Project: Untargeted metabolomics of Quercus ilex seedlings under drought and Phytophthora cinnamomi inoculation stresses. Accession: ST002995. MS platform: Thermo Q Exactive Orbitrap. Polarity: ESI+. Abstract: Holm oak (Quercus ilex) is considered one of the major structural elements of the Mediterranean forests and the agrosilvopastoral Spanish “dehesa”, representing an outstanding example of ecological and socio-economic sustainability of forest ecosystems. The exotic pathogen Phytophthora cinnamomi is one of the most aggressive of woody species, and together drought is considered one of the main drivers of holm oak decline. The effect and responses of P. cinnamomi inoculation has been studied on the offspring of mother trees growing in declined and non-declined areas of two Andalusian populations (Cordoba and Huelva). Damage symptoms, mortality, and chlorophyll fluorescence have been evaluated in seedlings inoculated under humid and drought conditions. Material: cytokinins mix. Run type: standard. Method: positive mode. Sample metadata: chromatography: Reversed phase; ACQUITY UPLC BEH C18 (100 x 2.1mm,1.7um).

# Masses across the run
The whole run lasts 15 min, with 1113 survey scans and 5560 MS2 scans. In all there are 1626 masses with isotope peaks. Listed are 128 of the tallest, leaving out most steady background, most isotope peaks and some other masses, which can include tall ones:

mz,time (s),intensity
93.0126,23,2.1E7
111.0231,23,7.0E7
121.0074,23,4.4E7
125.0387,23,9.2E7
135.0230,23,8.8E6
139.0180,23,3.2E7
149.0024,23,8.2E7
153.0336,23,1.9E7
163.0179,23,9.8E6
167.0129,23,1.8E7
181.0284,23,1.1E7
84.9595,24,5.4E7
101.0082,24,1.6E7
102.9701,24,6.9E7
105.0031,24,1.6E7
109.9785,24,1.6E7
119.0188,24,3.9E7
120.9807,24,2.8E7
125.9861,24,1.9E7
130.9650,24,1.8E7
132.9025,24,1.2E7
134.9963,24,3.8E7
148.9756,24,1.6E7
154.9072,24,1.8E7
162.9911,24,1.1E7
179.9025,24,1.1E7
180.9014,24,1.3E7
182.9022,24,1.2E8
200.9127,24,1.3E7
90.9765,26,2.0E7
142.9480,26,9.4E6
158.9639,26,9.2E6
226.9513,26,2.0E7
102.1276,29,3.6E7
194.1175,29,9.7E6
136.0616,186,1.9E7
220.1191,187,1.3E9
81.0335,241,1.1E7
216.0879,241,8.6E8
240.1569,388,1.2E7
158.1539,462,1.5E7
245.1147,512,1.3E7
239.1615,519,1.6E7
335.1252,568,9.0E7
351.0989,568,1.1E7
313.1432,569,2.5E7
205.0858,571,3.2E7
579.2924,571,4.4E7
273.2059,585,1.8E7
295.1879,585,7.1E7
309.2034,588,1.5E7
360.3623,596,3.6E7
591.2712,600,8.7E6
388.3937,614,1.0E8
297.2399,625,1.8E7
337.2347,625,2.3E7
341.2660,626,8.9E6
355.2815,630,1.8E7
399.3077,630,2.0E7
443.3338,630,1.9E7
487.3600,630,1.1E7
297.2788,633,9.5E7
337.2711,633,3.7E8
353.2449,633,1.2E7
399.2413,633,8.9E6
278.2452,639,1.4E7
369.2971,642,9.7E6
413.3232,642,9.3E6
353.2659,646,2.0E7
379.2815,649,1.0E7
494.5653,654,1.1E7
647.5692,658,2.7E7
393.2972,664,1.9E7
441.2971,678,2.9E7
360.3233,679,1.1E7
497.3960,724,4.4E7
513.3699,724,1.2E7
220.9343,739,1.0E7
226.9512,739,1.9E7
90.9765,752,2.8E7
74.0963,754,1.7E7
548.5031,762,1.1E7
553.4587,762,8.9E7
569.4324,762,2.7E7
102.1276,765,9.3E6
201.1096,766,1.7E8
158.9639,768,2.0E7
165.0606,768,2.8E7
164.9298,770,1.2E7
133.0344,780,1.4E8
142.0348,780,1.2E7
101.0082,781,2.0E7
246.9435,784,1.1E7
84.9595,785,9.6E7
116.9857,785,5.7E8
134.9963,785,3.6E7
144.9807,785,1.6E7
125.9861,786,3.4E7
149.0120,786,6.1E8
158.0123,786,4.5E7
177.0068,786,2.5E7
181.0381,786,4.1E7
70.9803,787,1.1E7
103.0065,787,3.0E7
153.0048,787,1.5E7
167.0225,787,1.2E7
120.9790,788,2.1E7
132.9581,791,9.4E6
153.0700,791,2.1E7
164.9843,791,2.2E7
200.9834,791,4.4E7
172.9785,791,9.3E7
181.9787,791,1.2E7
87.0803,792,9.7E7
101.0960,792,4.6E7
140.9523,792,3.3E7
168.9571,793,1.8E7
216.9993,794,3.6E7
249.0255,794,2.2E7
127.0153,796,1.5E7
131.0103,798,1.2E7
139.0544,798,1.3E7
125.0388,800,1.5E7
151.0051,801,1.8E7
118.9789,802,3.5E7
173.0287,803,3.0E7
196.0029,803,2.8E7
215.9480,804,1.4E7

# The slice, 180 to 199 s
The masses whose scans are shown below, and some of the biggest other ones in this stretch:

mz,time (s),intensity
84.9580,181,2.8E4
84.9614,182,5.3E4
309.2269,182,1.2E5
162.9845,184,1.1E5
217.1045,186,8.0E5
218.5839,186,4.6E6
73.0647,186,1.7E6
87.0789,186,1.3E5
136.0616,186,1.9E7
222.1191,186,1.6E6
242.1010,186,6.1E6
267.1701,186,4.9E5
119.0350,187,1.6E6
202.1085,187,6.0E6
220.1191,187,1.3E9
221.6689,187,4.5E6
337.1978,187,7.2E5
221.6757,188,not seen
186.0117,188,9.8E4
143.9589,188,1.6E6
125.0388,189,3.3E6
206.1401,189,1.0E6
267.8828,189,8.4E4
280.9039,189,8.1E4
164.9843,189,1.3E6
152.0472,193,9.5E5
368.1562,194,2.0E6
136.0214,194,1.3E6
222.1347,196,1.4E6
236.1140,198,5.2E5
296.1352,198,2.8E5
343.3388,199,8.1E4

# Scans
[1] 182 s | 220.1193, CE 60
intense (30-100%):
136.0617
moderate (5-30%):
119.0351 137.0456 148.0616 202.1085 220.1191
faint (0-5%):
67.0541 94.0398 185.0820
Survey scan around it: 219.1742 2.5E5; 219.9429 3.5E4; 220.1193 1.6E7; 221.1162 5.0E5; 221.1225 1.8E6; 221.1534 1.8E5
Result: [M+H]+ of Zeatin (C10H13N5O); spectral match. CC(=CCNc1ncnc2[nH]cnc12)CO.
Peak formulas, by exact mass: 119.0351: C5H3N4+ (*c1ncnc2[nH]cnc12); 136.0617: C5H6N5+ protonated adenine; 148.0616: C6H6N5+ (*CNc1ncnc2[nH]cnc12); 185.0820: C10H9N4+ (loss of H2O + NH3); 202.1085: C10H12N5+ (loss of H2O); 220.1191: C10H14N5O+ precursor

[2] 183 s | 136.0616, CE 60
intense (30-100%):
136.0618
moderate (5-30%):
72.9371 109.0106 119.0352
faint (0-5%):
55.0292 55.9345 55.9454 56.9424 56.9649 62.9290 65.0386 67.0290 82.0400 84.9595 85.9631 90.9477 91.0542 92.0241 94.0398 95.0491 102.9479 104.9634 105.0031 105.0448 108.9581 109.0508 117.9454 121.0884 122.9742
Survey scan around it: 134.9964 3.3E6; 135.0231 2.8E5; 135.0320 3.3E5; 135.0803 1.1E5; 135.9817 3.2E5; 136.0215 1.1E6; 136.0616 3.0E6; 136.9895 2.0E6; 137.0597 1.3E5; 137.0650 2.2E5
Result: Appears at about the same time as scan 1, whose fragments include this mass, so it may be a piece formed before the scan. Without that clue: Ion formula C5H6N5+; adduct and structure open. Possibly formed in the source. (p = 0.92).
Peak formulas, by exact mass: 67.0290: C3H3N2+ (loss of C2H3N3); 92.0241: C4H2N3+ (loss of CH4N2); 94.0398: C4H4N3+ (loss of CH2N2); 109.0508: C4H5N4+ (loss of HCN); 119.0352: C5H3N4+ (loss of NH3); 136.0618: C5H6N5+ precursor

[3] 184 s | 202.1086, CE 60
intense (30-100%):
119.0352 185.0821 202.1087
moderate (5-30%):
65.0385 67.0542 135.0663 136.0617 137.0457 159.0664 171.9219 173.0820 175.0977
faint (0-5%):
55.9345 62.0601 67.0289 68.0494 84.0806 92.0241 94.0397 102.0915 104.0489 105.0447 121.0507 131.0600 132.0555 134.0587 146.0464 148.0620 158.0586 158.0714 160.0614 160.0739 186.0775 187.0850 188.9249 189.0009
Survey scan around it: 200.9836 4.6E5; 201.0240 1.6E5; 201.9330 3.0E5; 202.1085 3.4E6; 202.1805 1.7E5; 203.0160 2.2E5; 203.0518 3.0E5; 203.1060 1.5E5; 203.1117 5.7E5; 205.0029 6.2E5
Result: Appears at about the same time as scan 1, and the two masses fit one molecule, C10H13N5O, as [M+H]+ there and [M+H-H2O]+ here. That would make the ion C10H12N5+.
Peak formulas, by exact mass: 65.0385: C5H5+; 67.0542: C5H7+; 68.0494: C4H6N+; 92.0241: C4H2N3+; 105.0447: C6H5N2+ (loss of C4H7N3); 119.0352: C5H3N4+ (loss of C5H9N); 121.0507: C5H5N4+ (loss of C5H7N); 131.0600: C8H7N2+ (loss of C2H5N3); 132.0555: C7H6N3+ (loss of C3H6N2); 135.0663: C6H7N4+ (loss of C4H5N); 136.0617: C5H6N5+ (loss of C5H6); 146.0464: C6H4N5+ (loss of C4H8); 148.0620: C6H6N5+ (loss of C4H6); 159.0664: C8H7N4+ (loss of C2H5N); 160.0614: C7H6N5+ (loss of C3H6); 173.0820: C9H9N4+ (loss of CH3N); 175.0977: C9H11N4+ (loss of HCN); 185.0821: C10H9N4+ (loss of NH3); 186.0775: C9H8N5+ (loss of CH4); 202.1087: C10H12N5+ precursor
Ranked candidates: Zeatin, CC(=CCNc1nc[nH]c2ncnc1-2)CO as [M+H-H2O]+ (23%); N-(3-methylbuta-1,3-dienyl)-7H-purin-6-amine, C=C(C)C=CNc1ncnc2nc[nH]c12 as [M+H]+ (20%); other (57%)

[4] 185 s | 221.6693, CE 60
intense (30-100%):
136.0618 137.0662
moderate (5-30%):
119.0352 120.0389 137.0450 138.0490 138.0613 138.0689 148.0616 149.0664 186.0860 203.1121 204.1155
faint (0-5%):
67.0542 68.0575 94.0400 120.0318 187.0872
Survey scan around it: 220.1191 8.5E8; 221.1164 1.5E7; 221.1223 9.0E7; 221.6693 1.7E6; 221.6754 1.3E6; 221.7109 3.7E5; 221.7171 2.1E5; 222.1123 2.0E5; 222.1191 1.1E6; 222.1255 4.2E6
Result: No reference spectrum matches. No confident formula. The spectrum may be mixed.

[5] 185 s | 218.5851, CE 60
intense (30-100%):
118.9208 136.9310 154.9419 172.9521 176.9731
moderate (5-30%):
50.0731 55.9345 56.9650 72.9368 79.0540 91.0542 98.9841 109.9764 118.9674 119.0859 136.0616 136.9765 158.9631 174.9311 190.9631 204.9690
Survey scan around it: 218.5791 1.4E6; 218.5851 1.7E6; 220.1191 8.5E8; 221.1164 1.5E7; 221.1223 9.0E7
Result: Likely inorganic or metal-containing ion. (p = 0.65) The spectrum may be mixed.

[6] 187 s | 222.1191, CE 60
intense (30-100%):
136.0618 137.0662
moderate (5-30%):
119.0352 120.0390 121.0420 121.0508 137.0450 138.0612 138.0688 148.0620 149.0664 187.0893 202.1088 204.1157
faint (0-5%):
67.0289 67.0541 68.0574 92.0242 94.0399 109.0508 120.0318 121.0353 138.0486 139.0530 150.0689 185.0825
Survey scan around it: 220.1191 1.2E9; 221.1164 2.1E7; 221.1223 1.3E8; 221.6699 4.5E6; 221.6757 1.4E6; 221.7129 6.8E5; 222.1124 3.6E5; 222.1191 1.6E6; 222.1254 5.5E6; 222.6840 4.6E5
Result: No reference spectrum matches. No confident formula. The spectrum may be mixed.

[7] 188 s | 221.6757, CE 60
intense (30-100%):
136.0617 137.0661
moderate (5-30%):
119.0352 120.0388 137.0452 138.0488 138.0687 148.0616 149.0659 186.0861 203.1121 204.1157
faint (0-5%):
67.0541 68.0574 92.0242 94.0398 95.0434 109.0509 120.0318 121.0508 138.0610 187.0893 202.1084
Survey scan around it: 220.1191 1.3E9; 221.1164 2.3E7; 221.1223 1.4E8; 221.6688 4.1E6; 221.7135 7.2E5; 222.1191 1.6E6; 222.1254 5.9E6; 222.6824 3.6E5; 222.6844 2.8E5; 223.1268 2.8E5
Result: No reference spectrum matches. No confident formula.

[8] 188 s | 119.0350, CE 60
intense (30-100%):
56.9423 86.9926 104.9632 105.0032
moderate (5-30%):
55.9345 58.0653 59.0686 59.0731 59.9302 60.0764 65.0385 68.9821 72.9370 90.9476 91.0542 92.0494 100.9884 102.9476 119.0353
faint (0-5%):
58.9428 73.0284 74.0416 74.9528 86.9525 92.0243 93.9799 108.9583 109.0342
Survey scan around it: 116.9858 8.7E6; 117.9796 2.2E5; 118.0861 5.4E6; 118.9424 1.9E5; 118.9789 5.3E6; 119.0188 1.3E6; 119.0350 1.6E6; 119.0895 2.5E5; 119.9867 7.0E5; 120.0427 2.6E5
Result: Elutes with scan 1, whose fragments include this mass, so it may be a piece formed before the scan. From this scan alone: Ion formula C5H3N4+; adduct and structure open. Possibly formed in the source. Much of the strong signal is not assigned to this ion. The spectrum may be mixed.

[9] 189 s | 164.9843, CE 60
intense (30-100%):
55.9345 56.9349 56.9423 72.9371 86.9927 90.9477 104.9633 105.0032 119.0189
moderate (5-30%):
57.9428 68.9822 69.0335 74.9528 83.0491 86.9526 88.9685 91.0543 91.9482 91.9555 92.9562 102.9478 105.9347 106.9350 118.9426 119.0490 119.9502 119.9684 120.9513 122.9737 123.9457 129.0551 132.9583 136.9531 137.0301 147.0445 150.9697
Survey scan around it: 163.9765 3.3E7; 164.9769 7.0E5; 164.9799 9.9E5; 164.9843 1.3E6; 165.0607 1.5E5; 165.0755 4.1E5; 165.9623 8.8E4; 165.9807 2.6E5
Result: Likely inorganic or metal-containing ion. (p = 0.80) The spectrum may be mixed.

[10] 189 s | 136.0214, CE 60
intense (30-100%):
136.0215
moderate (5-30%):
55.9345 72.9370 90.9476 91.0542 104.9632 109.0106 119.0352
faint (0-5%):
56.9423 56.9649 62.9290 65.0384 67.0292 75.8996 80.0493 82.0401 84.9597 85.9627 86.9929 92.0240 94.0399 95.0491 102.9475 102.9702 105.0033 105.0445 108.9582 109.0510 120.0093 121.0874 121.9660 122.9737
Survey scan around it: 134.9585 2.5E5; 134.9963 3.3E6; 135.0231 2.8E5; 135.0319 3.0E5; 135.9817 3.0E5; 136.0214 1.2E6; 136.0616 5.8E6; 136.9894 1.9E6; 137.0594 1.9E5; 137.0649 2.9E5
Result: Ion formula C7H6NS+; adduct and structure open. The spectrum may be mixed.

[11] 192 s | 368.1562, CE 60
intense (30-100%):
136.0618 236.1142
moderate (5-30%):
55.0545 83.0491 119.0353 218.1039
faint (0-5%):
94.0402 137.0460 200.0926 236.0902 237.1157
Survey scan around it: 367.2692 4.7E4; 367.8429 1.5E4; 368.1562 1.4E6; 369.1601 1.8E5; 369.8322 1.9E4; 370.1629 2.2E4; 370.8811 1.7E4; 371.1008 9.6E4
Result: Likely formula C15H21N5O6 ([M+H]+, ion C15H22N5O6+). (p = 0.95).
Peak formulas, by exact mass: 55.0545: C4H7+; 83.0491: C5H7O+; 119.0353: C5H3N4+; 136.0618: C5H6N5+; 218.1039: C10H12N5O+; 236.1142: C10H14N5O2+
Ranked candidates for C15H21N5O6 [M+H]+: O=C(O)CCCCNc1ncnc2c1ncn2C1OC(CO)C(O)C1O (22%); CC(CCNc1ncnc2c1ncn2C1OC(CO)C(O)C1O)C(=O)O (in silico) (16%); other (62%)

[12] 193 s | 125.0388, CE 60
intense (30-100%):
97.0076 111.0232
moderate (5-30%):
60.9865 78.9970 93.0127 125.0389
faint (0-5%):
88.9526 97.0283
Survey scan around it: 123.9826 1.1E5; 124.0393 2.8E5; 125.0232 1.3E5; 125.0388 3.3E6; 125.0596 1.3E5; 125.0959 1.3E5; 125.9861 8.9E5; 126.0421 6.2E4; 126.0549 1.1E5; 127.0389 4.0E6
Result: Probably not a sample metabolite as such: aluminium adduct ion, AlC2H10O4+. (p = 0.86)

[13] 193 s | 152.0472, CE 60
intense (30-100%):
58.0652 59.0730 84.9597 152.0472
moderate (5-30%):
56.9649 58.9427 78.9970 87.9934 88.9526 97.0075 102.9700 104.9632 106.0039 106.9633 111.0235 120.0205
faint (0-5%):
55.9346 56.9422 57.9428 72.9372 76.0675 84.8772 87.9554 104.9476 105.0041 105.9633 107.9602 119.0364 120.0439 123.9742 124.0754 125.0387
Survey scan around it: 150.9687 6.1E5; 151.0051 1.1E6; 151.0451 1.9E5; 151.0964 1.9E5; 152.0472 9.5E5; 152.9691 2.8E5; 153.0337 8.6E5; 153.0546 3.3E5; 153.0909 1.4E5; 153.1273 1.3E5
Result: Tentatively Caprolactam, OC1=NCCCCC1 (C6H11NO, [M+K]+). This ion alone may not settle the call. (p = 0.60).
Peak formulas, by exact mass: 58.0652: C3H8N+ (loss of C3H3KO); 120.0205: C5H7KN+ (loss of CH4O); 152.0472: C6H11KNO+ precursor

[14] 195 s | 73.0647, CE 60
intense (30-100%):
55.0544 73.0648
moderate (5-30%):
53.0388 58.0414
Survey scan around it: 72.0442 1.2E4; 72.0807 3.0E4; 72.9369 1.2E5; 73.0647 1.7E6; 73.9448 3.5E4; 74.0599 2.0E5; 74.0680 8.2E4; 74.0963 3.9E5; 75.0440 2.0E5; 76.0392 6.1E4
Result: Likely formula C4H8O ([M+H]+, ion C4H9O+). (p = 0.95).
Peak formulas, by exact mass: 55.0544: C4H7+ (loss of H2O); 73.0648: C4H9O+ precursor
Ranked candidates for C4H8O [M+H]+: Butanone, CCC(C)=O (30%); 2-methylpropanal, CC(C)C=O (11%); other (59%)

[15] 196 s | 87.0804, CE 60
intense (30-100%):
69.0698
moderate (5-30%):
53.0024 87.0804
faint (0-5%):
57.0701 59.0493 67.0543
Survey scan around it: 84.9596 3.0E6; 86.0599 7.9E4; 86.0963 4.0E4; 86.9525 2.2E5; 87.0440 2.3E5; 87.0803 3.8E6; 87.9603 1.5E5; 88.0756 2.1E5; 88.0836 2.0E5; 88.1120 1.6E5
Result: Likely formula C5H10O ([M+H]+, ion C5H11O+). (p = 0.99).
Peak formulas, by exact mass: 57.0701: C4H9+ (loss of CH2O); 69.0698: C5H9+ (loss of H2O); 87.0804: C5H11O+ precursor
Ranked candidates for C5H10O [M+H]+: Cyclopentanol, OC1CCCC1 (25%); 2-Methyltetrahydrofuran, CC1CCCO1 (5%); Isoprenol, C=C(C)CCO (4%); Tetrahydropyran, C1CCOCC1 (3%); other (63%)

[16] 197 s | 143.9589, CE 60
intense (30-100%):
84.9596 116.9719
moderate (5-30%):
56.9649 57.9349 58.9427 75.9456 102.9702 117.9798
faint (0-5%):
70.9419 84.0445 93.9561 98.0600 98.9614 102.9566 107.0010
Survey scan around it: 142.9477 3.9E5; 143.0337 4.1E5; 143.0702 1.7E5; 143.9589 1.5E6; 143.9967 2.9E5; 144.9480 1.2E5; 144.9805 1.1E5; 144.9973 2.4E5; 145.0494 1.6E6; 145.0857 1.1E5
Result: Likely inorganic or metal-containing ion. (p = 0.80)

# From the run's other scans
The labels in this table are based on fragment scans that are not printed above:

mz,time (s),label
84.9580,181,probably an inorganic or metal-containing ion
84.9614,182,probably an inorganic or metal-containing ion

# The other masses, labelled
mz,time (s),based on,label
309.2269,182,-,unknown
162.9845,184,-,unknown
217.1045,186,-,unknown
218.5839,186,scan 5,probably an inorganic or metal-containing ion
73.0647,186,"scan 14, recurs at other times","probably C4H8O [M+H]+ (perhaps background, or a peak's tail)"
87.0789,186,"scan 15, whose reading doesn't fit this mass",unknown
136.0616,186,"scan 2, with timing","C5H6N5+, probably an in-source fragment of the molecule that gives 220.1191 (putatively Zeatin)"
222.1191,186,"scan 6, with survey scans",probably an isotope peak of 220.1191
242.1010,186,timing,probably [M+Na]+ of the molecule that gives 220.1191 (putatively Zeatin)
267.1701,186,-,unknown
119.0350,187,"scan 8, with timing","C5H3N4+, probably an in-source fragment of the molecule that gives 220.1191 (putatively Zeatin)"
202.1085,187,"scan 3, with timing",probably [M+H-H2O]+ of the molecule that gives 220.1191 (putatively Zeatin)
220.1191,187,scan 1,"putatively Zeatin, C10H13N5O [M+H]+"
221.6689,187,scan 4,unknown
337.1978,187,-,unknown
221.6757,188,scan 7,unknown
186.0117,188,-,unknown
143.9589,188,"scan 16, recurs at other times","probably an inorganic or metal-containing ion (perhaps background, or a peak's tail)"
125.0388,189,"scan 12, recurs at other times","probably an aluminium adduct ion (perhaps background, or a peak's tail)"
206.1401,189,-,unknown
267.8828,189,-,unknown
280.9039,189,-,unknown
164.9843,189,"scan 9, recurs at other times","probably an inorganic or metal-containing ion (perhaps background, or a peak's tail)"
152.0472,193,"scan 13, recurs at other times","tentatively Caprolactam, C6H11NO [M+K]+, usually a lab contaminant (perhaps background, or a peak's tail)"
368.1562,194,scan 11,probably C15H21N5O6 [M+H]+
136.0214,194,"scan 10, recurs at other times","probably C7H6NS+ (the spectrum may be mixed) (perhaps background, or a peak's tail)"
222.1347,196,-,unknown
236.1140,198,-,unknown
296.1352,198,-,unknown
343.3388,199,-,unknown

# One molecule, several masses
- At 187 s, 5 masses probably come from one molecule, putatively Zeatin (C10H13N5O): 220.1191 [M+H]+, 242.1010 [M+Na]+, 202.1085 [M+H-H2O]+, 119.0350 fragment and 136.0616 fragment.